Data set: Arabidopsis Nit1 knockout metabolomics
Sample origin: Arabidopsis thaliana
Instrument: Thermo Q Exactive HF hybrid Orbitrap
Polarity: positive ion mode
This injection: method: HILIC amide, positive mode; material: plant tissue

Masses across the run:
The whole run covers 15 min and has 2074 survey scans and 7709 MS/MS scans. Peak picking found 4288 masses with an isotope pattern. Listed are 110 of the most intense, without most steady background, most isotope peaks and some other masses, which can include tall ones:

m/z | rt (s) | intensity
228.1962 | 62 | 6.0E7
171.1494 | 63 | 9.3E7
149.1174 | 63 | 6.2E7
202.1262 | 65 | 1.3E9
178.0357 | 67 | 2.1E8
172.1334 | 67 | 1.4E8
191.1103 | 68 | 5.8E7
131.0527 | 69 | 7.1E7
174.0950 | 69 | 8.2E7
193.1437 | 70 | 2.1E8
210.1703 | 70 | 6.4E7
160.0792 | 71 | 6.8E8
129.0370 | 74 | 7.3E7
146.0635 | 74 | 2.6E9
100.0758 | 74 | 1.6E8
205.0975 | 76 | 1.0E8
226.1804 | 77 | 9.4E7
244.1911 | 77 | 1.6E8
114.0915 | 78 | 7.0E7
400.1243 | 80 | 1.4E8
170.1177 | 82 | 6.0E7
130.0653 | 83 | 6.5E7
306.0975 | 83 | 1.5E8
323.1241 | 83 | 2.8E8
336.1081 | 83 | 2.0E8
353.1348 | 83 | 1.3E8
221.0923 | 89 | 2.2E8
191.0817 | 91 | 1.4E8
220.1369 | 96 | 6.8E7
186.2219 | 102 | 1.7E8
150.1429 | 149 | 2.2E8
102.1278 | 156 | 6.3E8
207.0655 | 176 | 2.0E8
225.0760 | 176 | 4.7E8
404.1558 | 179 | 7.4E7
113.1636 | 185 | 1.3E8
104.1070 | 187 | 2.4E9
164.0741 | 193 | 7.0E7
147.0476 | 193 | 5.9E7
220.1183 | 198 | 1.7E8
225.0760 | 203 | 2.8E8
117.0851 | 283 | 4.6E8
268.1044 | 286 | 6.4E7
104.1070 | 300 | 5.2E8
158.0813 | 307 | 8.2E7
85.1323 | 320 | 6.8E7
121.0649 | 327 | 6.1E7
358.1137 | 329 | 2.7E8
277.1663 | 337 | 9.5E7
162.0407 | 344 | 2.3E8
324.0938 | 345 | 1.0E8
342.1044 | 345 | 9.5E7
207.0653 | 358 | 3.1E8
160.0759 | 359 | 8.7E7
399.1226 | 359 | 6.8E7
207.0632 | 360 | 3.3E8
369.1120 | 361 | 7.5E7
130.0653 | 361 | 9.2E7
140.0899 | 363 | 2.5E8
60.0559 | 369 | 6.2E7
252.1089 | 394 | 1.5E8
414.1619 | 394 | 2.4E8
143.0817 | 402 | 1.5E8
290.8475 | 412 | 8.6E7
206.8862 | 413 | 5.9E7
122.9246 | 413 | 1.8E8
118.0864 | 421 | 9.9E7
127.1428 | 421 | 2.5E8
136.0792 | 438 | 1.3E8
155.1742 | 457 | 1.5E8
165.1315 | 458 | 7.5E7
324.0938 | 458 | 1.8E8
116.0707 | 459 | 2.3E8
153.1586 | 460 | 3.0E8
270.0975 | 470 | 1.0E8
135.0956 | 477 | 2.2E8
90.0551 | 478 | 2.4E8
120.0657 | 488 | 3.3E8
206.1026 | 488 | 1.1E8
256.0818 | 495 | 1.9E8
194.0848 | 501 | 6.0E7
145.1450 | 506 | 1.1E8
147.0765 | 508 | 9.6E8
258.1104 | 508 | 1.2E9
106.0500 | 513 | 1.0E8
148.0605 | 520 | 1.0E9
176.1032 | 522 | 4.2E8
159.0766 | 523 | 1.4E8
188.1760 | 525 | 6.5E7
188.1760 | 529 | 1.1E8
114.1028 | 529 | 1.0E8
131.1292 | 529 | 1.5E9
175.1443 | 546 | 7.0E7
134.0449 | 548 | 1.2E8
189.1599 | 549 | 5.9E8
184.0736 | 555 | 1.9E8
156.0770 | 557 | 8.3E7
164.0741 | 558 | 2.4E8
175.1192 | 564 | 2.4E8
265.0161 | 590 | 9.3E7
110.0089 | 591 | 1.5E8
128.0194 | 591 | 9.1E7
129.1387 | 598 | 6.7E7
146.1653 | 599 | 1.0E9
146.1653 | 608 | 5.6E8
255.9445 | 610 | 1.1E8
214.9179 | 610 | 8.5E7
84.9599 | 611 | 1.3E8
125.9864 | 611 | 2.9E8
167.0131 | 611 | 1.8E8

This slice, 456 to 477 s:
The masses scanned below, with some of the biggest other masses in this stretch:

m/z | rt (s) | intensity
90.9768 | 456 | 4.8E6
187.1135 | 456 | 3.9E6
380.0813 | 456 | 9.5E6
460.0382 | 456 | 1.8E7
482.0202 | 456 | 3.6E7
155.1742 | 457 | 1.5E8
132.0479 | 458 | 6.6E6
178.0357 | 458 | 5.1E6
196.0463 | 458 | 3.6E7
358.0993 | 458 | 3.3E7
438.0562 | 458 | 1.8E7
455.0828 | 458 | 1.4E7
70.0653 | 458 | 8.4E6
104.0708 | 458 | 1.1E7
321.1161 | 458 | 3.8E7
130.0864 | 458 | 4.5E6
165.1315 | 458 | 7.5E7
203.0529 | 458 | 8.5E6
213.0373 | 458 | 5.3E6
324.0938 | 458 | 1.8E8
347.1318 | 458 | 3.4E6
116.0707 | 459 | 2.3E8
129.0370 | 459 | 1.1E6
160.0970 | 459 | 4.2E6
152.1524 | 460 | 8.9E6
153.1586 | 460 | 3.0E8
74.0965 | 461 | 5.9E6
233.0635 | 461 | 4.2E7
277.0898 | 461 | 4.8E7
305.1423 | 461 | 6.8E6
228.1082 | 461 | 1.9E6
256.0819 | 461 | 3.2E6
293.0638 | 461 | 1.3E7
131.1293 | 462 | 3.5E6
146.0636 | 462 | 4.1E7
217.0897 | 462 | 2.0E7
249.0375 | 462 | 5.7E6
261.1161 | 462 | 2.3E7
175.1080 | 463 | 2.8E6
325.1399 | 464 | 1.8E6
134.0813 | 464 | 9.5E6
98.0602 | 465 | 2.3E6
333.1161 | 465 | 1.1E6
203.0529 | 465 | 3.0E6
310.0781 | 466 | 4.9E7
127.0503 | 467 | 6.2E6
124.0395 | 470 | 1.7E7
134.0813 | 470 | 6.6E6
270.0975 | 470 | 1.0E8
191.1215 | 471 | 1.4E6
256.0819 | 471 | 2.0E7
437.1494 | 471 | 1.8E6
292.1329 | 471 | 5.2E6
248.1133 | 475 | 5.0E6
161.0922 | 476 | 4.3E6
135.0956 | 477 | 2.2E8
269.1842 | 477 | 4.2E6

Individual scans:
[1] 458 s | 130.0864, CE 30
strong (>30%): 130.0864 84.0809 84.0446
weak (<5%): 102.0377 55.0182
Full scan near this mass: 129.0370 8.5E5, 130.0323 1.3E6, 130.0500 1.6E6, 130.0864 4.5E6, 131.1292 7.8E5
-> Ion C6H12NO2+, likely [M+H]+ of C6H11NO2; structure open.
Chance of each structure for C6H11NO2 [M+H]+:
- Pipecolic acid, O=C(O)C1CCCCN1 35%
- something else 65%
Assigned peaks:
- 130.0864 C6H12NO2+ precursor
- 84.0809 C5H10N+ (CH2O2 lost)
- 84.0446 C4H6NO+ (C2H6O lost)
- 55.0182 C3H3O+ (C3H9NO lost)

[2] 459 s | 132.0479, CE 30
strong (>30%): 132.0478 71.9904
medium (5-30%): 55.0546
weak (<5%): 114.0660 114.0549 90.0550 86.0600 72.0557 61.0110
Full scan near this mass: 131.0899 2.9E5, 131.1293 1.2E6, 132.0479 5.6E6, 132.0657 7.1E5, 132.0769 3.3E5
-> Ion formula C5H10NOS+; adduct and structure open. May be an in-source fragment.
Assigned peaks:
- 132.0478 C5H10NOS+ precursor
- 86.0600 C4H8NO+ (CH2S lost)
- 71.9904 C2H2NS+ (C3H8O lost)
- 61.0110 C2H5S+ (C3H5NO lost)
- 55.0546 C4H7+ (CH3NOS lost)

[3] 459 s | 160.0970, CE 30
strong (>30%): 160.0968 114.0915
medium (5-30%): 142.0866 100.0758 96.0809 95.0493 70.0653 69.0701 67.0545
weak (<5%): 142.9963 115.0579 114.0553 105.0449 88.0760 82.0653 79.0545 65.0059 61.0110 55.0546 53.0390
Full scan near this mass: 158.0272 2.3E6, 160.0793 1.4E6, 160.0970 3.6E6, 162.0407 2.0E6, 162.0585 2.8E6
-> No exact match. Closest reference: a known compound, CC(NC(C(=O)O)C(C)O)C(=O)O ([M+H]+ 192.0866), shifted by -31.9898 (-O2). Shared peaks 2, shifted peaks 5. Formula C7H13NO3, [M+H]+. The scaffold is a hypothesis.
Assigned peaks:
- 160.0968 C7H14NO3+ precursor
- 142.0866 C7H12NO2+ (H2O lost)
- 114.0915 C6H12NO+ (CH2O2 lost)
- 100.0758 C5H10NO+ (C2H4O2 lost)
- 96.0809 C6H10N+ (CH2O2 + H2O lost)
- 82.0653 C5H8N+ (C2H6O3 lost)
- 70.0653 C4H8N+ (C3H6O3 lost)

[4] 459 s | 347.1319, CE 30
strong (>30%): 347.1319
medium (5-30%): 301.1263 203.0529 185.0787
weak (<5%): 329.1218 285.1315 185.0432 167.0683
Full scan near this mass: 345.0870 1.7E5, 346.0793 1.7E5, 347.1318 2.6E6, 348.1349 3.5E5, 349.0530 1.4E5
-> Ion C13H24NaO9+, likely [M+Na]+ of C13H24O9; structure open.
Chance of each structure for C13H24O9 [M+Na]+:
- O=C(O)C(O)CCCCCOC1OC(CO)C(O)C(O)C1O (in silico) 11%
- something else 89%
Assigned peaks:
- 347.1319 C13H24NaO9+ precursor
- 301.1263 C12H22NaO7+ (CH2O2 lost)
- 285.1315 C12H22NaO6+ (CH2O3 lost)
- 203.0529 C6H12NaO6+ (C7H12O3 lost)
- 185.0787 C7H14NaO4+ (C6H10O5 lost)
- 185.0432 C6H10NaO5+ (C7H14O4 lost)
- 167.0683 C7H12NaO3+ (C6H12O6 lost)

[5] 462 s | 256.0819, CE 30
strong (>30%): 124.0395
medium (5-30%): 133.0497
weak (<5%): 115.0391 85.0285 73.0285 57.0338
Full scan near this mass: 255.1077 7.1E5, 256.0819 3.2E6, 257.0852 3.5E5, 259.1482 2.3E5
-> Likely ribosylnicotinic acid, O=C([O-])c1ccc[n+](C2OC(CO)C(O)C2O)c1 (C11H14NO6, [M]+).
Chance of each structure for C11H13NO6 [M]+:
- ribosylnicotinic acid, O=C([O-])c1ccc[n+](C2OC(CO)C(O)C2O)c1 83%
- something else 17%
Assigned peaks:
- 133.0497 C5H9O4+ (piece *C1OC(CO)C(O)C1O)
- 124.0395 C6H6NO2+ (piece *[n+]1cccc(C(=O)[O-])c1)

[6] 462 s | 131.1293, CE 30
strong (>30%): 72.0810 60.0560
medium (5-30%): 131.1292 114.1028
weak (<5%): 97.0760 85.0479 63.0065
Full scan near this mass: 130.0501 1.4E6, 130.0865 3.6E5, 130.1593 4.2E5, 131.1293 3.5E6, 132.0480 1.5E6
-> [M+H]+ of C5H14N4; probably Agmatine, N=C(N)NCCCCN or a near isomer.
Chance of each structure for C5H14N4 [M+H]+:
- Agmatine, N=C(N)NCCCCN 47%
- something else 53%
Assigned peaks:
- 131.1292 C5H15N4+ precursor
- 114.1028 C5H12N3+ (NH3 lost)
- 72.0810 C4H10N+ (CH5N3 lost)

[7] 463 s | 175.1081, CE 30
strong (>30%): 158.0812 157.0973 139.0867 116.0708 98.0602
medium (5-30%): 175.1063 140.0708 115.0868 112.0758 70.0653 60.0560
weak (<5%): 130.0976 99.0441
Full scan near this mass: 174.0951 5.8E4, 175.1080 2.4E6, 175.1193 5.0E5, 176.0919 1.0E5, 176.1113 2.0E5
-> Ion C7H15N2O3+, likely [M+H]+ of C7H14N2O3; structure open. Likely class: Carboxylic acids and derivatives.
Assigned peaks:
- 175.1063 C7H15N2O3+ precursor
- 158.0812 C7H12NO3+ (NH3 lost)
- 157.0973 C7H13N2O2+ (H2O lost)
- 140.0708 C7H10NO2+ (H2O + NH3 lost)
- 139.0867 C7H11N2O+ (2 H2O lost)
- 116.0708 C5H10NO2+ (C2H5NO lost)
- 115.0868 C5H11N2O+ (C2H4O2 lost)
- 112.0758 C6H10NO+ (CH5NO2 lost)
- 98.0602 C5H8NO+ (C2H7NO2 lost)
- 70.0653 C4H8N+ (C3H7NO3 lost)

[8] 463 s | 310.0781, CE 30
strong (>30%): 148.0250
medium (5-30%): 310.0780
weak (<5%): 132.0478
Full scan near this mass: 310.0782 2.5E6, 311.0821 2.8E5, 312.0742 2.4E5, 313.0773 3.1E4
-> Tentative composition C11H20NO5S2+.
Chance of each structure for C11H19NO5S2 [M+H]+:
- CSC=CCC(=N)SC1OC(CO)C(O)C(O)C1O (in silico) 12%
- something else 88%
Assigned peaks:
- 310.0780 C11H20NO5S2+ precursor
- 148.0250 C5H10NS2+ (C6H10O5 lost)

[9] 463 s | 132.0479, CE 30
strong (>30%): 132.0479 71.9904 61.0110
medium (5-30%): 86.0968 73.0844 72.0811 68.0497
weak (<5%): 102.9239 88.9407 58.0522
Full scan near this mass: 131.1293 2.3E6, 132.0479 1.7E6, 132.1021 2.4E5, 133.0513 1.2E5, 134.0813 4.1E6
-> Tentative composition C5H10NOS+. May be an in-source fragment.
Assigned peaks:
- 132.0479 C5H10NOS+ precursor
- 72.0811 C4H10N+ (COS lost)
- 71.9904 C2H2NS+ (C3H8O lost)
- 68.0497 C4H6N+ (CH4OS lost)
- 61.0110 C2H5S+ (C3H5NO lost)

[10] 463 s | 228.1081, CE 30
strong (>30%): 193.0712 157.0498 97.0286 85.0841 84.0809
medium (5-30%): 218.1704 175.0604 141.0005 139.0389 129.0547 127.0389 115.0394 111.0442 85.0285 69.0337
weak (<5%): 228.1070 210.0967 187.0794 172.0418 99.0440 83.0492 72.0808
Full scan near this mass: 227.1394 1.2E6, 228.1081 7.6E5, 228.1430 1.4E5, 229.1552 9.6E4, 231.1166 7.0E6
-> Ion formula C7H18NO7+; adduct and structure open.
Assigned peaks:
- 228.1070 C7H18NO7+ precursor
- 210.0967 C7H16NO6+ (H2O lost)
- 193.0712 C7H13O6+ (H2O + NH3 lost)
- 175.0604 C7H11O5+ (2 H2O + NH3 lost)
- 157.0498 C7H9O4+
- 139.0389 C7H7O3+
- 129.0547 C6H9O3+
- 127.0389 C6H7O3+
- 115.0394 C5H7O3+
- 111.0442 C6H7O2+
- 97.0286 C5H5O2+
- 85.0285 C4H5O2+
- 83.0492 C5H7O+
- 69.0337 C4H5O+

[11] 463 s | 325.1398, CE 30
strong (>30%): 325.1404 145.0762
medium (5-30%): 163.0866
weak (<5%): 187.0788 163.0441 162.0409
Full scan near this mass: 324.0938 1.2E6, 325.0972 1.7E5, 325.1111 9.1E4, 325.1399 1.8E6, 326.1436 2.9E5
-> Ion C15H21N2O6+, likely [M+H]+ of C15H20N2O6; structure open.
Assigned peaks:
- 325.1404 C15H21N2O6+ precursor
- 163.0866 C9H11N2O+ (C6H10O5 lost)
- 162.0409 C5H8NO5+ (C10H13NO lost)
- 145.0762 C9H9N2+ (C6H12O6 lost)

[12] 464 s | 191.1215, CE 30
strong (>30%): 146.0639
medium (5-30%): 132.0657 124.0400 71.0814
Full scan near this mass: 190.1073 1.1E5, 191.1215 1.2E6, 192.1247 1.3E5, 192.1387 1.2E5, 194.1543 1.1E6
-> Tentative composition C8H19N2OS+.
Assigned peaks:
- 146.0639 C6H12NOS+ (C2H7N lost)

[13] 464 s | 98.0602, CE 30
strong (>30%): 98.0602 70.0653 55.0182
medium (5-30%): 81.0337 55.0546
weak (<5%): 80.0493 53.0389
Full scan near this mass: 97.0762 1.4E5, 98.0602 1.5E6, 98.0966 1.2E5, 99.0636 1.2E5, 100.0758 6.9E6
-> Ion formula C5H8NO+; adduct and structure open. May be an in-source fragment.
Assigned peaks:
- 98.0602 C5H8NO+ precursor
- 81.0337 C5H5O+ (NH3 lost)
- 70.0653 C4H8N+ (CO lost)
- 55.0546 C4H7+ (HNCO lost)
- 55.0182 C3H3O+ (C2H5N lost)
- 53.0389 C4H5+ (CH3NO lost)

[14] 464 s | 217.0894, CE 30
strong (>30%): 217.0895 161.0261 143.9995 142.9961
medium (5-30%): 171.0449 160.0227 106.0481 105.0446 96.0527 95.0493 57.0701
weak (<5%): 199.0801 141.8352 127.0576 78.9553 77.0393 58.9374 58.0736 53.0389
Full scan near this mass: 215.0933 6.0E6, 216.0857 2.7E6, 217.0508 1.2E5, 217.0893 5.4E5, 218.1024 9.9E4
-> Reads as magnesium adduct ion (MgC4H16N3O4Na+).

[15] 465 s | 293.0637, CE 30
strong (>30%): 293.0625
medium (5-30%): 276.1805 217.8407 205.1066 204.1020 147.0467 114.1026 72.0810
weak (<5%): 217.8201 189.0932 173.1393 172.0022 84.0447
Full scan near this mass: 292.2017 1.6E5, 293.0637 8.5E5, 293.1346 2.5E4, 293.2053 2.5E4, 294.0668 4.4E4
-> Tentative composition C9H18KO8+. Another ion of the same compound would help confirm this.

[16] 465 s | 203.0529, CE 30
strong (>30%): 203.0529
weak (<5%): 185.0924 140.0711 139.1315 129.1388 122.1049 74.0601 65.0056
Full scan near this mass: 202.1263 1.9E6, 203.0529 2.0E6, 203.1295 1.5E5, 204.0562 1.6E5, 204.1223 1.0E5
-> Tentative composition C6H12NaO6+. This scan alone may not settle the call.

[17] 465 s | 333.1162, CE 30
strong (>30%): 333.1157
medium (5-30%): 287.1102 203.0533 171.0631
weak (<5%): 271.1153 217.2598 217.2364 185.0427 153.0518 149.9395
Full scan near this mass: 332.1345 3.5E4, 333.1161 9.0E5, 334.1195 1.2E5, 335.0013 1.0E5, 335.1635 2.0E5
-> Ion C12H22NaO9+, likely [M+Na]+ of C12H22O9; structure open.
Assigned peaks:
- 333.1157 C12H22NaO9+ precursor
- 287.1102 C11H20NaO7+ (CH2O2 lost)
- 271.1153 C11H20NaO6+ (CH2O3 lost)
- 203.0533 C6H12NaO6+ (C6H10O3 lost)
- 185.0427 C6H10NaO5+ (C6H12O4 lost)
- 171.0631 C6H12NaO4+ (C6H10O5 lost)
- 153.0518 C6H10NaO3+ (C6H12O6 lost)

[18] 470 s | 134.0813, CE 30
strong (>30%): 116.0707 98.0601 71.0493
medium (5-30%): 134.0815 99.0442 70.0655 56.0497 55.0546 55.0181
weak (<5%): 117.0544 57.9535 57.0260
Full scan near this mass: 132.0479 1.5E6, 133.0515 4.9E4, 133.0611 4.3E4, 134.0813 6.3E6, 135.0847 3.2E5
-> Ion C5H12NO3+, likely [M+H]+ of C5H11NO3; structure open.
Chance of each structure for C5H11NO3 [M+H]+:
- 5-amino-4-hydroxypentanoic acid, NCC(O)CCC(=O)O 9%
- 4-amino-5-hydroxypentanoic acid, NC(CO)CCC(=O)O 5%
- something else 86%
Assigned peaks:
- 134.0815 C5H12NO3+ precursor
- 117.0544 C5H9O3+ (NH3 lost)
- 116.0707 C5H10NO2+ (H2O lost)
- 99.0442 C5H7O2+ (H2O + NH3 lost)
- 98.0601 C5H8NO+ (2 H2O lost)
- 71.0493 C4H7O+ (CH5NO2 lost)
- 70.0655 C4H8N+ (CH2O2 + H2O lost)
- 56.0497 C3H6N+ (C2H6O3 lost)
- 55.0546 C4H7+ (CH5NO3 lost)
- 55.0181 C3H3O+

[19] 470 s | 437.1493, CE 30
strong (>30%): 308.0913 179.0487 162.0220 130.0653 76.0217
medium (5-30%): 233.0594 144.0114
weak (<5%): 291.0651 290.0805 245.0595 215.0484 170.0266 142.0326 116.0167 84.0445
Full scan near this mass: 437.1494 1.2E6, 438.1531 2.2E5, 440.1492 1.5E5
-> [M+H]+ of C19H24N4O6S; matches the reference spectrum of O=C(O)CNC(=O)C(CS)NC(=O)CCC(NCc1c[nH]c2ccccc12)C(=O)O.
Assigned peaks:
- 290.0805 C10H16N3O5S+ (C9H9NO lost)
- 215.0484 C8H11N2O3S+
- 170.0266 C7H8NO2S+
- 162.0220 C5H8NO3S+ (piece *C(CS)C(=O)NCC(=O)O)
- 144.0114 C5H6NO2S+
- 142.0326 C6H8NOS+
- 130.0653 C9H8N+ indolylmethyl (quinolinium)
- 116.0167 C4H6NOS+
- 84.0445 C4H6NO+
- 76.0217 C2H6NS+

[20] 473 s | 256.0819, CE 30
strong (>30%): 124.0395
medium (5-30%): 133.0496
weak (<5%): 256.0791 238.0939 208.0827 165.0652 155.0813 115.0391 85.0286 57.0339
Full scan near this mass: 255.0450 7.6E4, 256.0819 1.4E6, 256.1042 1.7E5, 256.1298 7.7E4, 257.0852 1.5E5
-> Likely ribosylnicotinic acid, O=C([O-])c1ccc[n+](C2OC(CO)C(O)C2O)c1 (C11H14NO6, [M]+). Likely class: Organooxygen compounds.
Chance of each structure for C11H13NO6 [M]+:
- ribosylnicotinic acid, O=C([O-])c1ccc[n+](C2OC(CO)C(O)C2O)c1 82%
- something else 18%
Assigned peaks:
- 256.0791 C11H14NO6+ precursor
- 133.0496 C5H9O4+ (piece *C1OC(CO)C(O)C1O)
- 124.0395 C6H6NO2+ (piece *[n+]1cccc(C(=O)[O-])c1)

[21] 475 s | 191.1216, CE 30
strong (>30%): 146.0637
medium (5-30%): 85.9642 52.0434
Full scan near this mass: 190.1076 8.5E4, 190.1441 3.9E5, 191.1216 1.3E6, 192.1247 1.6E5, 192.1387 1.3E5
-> Tentative composition C8H19N2OS+.
Chance of each structure for C8H18N2OS [M+H]+:
- prothiocarb, CCSC(=O)NCCCN(C)C 28%
- something else 72%
Assigned peaks:
- 146.0637 C6H12NOS+ (C2H7N lost)

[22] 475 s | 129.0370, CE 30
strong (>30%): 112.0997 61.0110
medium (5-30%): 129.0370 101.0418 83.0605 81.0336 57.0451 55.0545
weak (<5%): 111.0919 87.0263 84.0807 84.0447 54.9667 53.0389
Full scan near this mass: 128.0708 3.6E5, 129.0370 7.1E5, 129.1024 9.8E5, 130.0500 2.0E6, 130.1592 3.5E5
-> Ion formula C6H9OS+; adduct and structure open. The spectrum may be mixed.
Chance of each structure:
- Furfuryl methyl sulfide, CSCc1ccco1 as [M+H]+ 35%
- 5-methylsulfanylpent-1-yn-3-one, C#CC(=O)CCSC as [M+H]+ 12%
- 5-methylsulfanylpent-2-enoic acid, CSCCC=CC(=O)O as [M+H-H2O]+ 4%
- something else 49%
Assigned peaks:
- 129.0370 C6H9OS+ precursor
- 101.0418 C5H9S+ (CO lost)
- 87.0263 C4H7S+ (C2H2O lost)
- 81.0336 C5H5O+ (CH4S lost)
- 61.0110 C2H5S+ (C4H4O lost)
- 55.0545 C4H7+ (C2H2OS lost)
- 53.0389 C4H5+ (C2H4OS lost)

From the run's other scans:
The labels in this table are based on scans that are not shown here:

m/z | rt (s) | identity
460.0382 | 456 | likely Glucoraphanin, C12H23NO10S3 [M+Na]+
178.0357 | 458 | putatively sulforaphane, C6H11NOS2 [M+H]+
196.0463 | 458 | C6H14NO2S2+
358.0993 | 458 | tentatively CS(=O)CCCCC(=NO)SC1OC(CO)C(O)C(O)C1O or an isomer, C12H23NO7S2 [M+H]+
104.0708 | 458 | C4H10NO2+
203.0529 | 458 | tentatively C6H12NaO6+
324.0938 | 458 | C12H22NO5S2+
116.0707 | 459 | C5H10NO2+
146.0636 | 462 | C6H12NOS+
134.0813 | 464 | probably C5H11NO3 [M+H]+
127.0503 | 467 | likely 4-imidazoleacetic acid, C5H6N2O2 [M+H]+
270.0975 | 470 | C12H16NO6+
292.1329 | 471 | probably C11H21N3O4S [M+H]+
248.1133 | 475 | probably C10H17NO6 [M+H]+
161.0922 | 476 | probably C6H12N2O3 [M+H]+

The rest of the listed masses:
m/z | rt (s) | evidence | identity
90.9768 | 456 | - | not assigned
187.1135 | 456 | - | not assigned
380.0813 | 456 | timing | probably [M+Na]+ of the molecule that gives 358.0993 (tentatively CS(=O)CCCCC(=NO)SC1OC(CO)C(O)C(O)C1O or an isomer)
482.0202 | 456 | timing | probably [M+2Na-H]+ of the molecule that gives 460.0382 (likely Glucoraphanin)
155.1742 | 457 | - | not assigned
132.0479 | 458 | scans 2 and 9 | C5H10NOS+
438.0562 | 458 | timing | probably [M+H]+ of the molecule that gives 460.0382 (likely Glucoraphanin)
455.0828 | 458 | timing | probably [M+NH4]+ of the molecule that gives 460.0382 (likely Glucoraphanin)
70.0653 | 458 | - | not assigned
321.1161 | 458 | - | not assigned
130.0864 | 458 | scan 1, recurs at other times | probably C6H11NO2 [M+H]+ (perhaps background, or a peak's tail)
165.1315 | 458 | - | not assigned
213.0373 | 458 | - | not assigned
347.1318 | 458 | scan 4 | probably C13H24O9 [M+Na]+
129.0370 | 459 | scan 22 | C6H9OS+ (the spectrum may be mixed)
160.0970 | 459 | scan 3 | probably C7H13NO3 [M+H]+
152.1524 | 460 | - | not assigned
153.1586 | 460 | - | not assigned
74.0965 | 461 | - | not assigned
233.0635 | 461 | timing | probably [M+Na]+ of the molecule that gives 228.1082 (C7H14O7)
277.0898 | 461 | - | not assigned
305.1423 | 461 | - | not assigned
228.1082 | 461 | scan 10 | C7H18NO7+, which with 233.0635 and 249.0375 fits [M+NH4]+ of C7H14O7
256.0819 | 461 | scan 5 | likely ribosylnicotinic acid, C11H14NO6 [M]+
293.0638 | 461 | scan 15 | tentatively C9H18KO8+
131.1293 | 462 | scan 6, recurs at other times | likely Agmatine or an isomer, C5H14N4 [M+H]+ (perhaps background, or a peak's tail)
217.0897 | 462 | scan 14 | probably a magnesium adduct ion
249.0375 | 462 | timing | probably [M+K]+ of the molecule that gives 228.1082 (C7H14O7)
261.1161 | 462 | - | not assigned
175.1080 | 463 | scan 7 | probably C7H14N2O3 [M+H]+
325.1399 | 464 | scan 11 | probably C15H20N2O6 [M+H]+
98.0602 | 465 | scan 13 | C5H8NO+
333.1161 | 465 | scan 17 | probably C12H22O9 [M+Na]+
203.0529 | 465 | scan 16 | tentatively C6H12NaO6+
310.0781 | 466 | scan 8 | tentatively C11H20NO5S2+
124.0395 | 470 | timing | probably an in-source fragment of the molecule that gives 256.0819 (likely ribosylnicotinic acid)
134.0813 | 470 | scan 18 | probably C5H11NO3 [M+H]+
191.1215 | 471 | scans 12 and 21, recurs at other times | tentatively C8H19N2OS+ (perhaps background, or a peak's tail)
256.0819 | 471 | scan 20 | likely ribosylnicotinic acid, C11H14NO6 [M]+
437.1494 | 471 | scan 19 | putatively O=C(O)CNC(=O)C(CS)NC(=O)CCC(NCc1c[nH]c2ccccc12)C(=O)O, C19H24N4O6S [M+H]+
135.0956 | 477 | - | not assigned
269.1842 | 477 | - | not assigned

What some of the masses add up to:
- At 456 s, 4 masses probably come from one molecule, likely Glucoraphanin (C12H23NO10S3): 460.0382 [M+Na]+, 438.0562 [M+H]+, 455.0828 [M+NH4]+ and 482.0202 [M+2Na-H]+.
- At 458 s, 2 masses probably come from one molecule, tentatively CS(=O)CCCCC(=NO)SC1OC(CO)C(O)C(O)C1O or an isomer (C12H23NO7S2): 358.0993 [M+H]+ and 380.0813 [M+Na]+.
- At 461 s, 3 masses probably come from one molecule, C7H14O7: 228.1082 [M+NH4]+, 233.0635 [M+Na]+ and 249.0375 [M+K]+.
- At 471 s, 2 masses probably come from one molecule, likely ribosylnicotinic acid (C11H14NO6): 256.0819 [M]+ and 124.0395 fragment.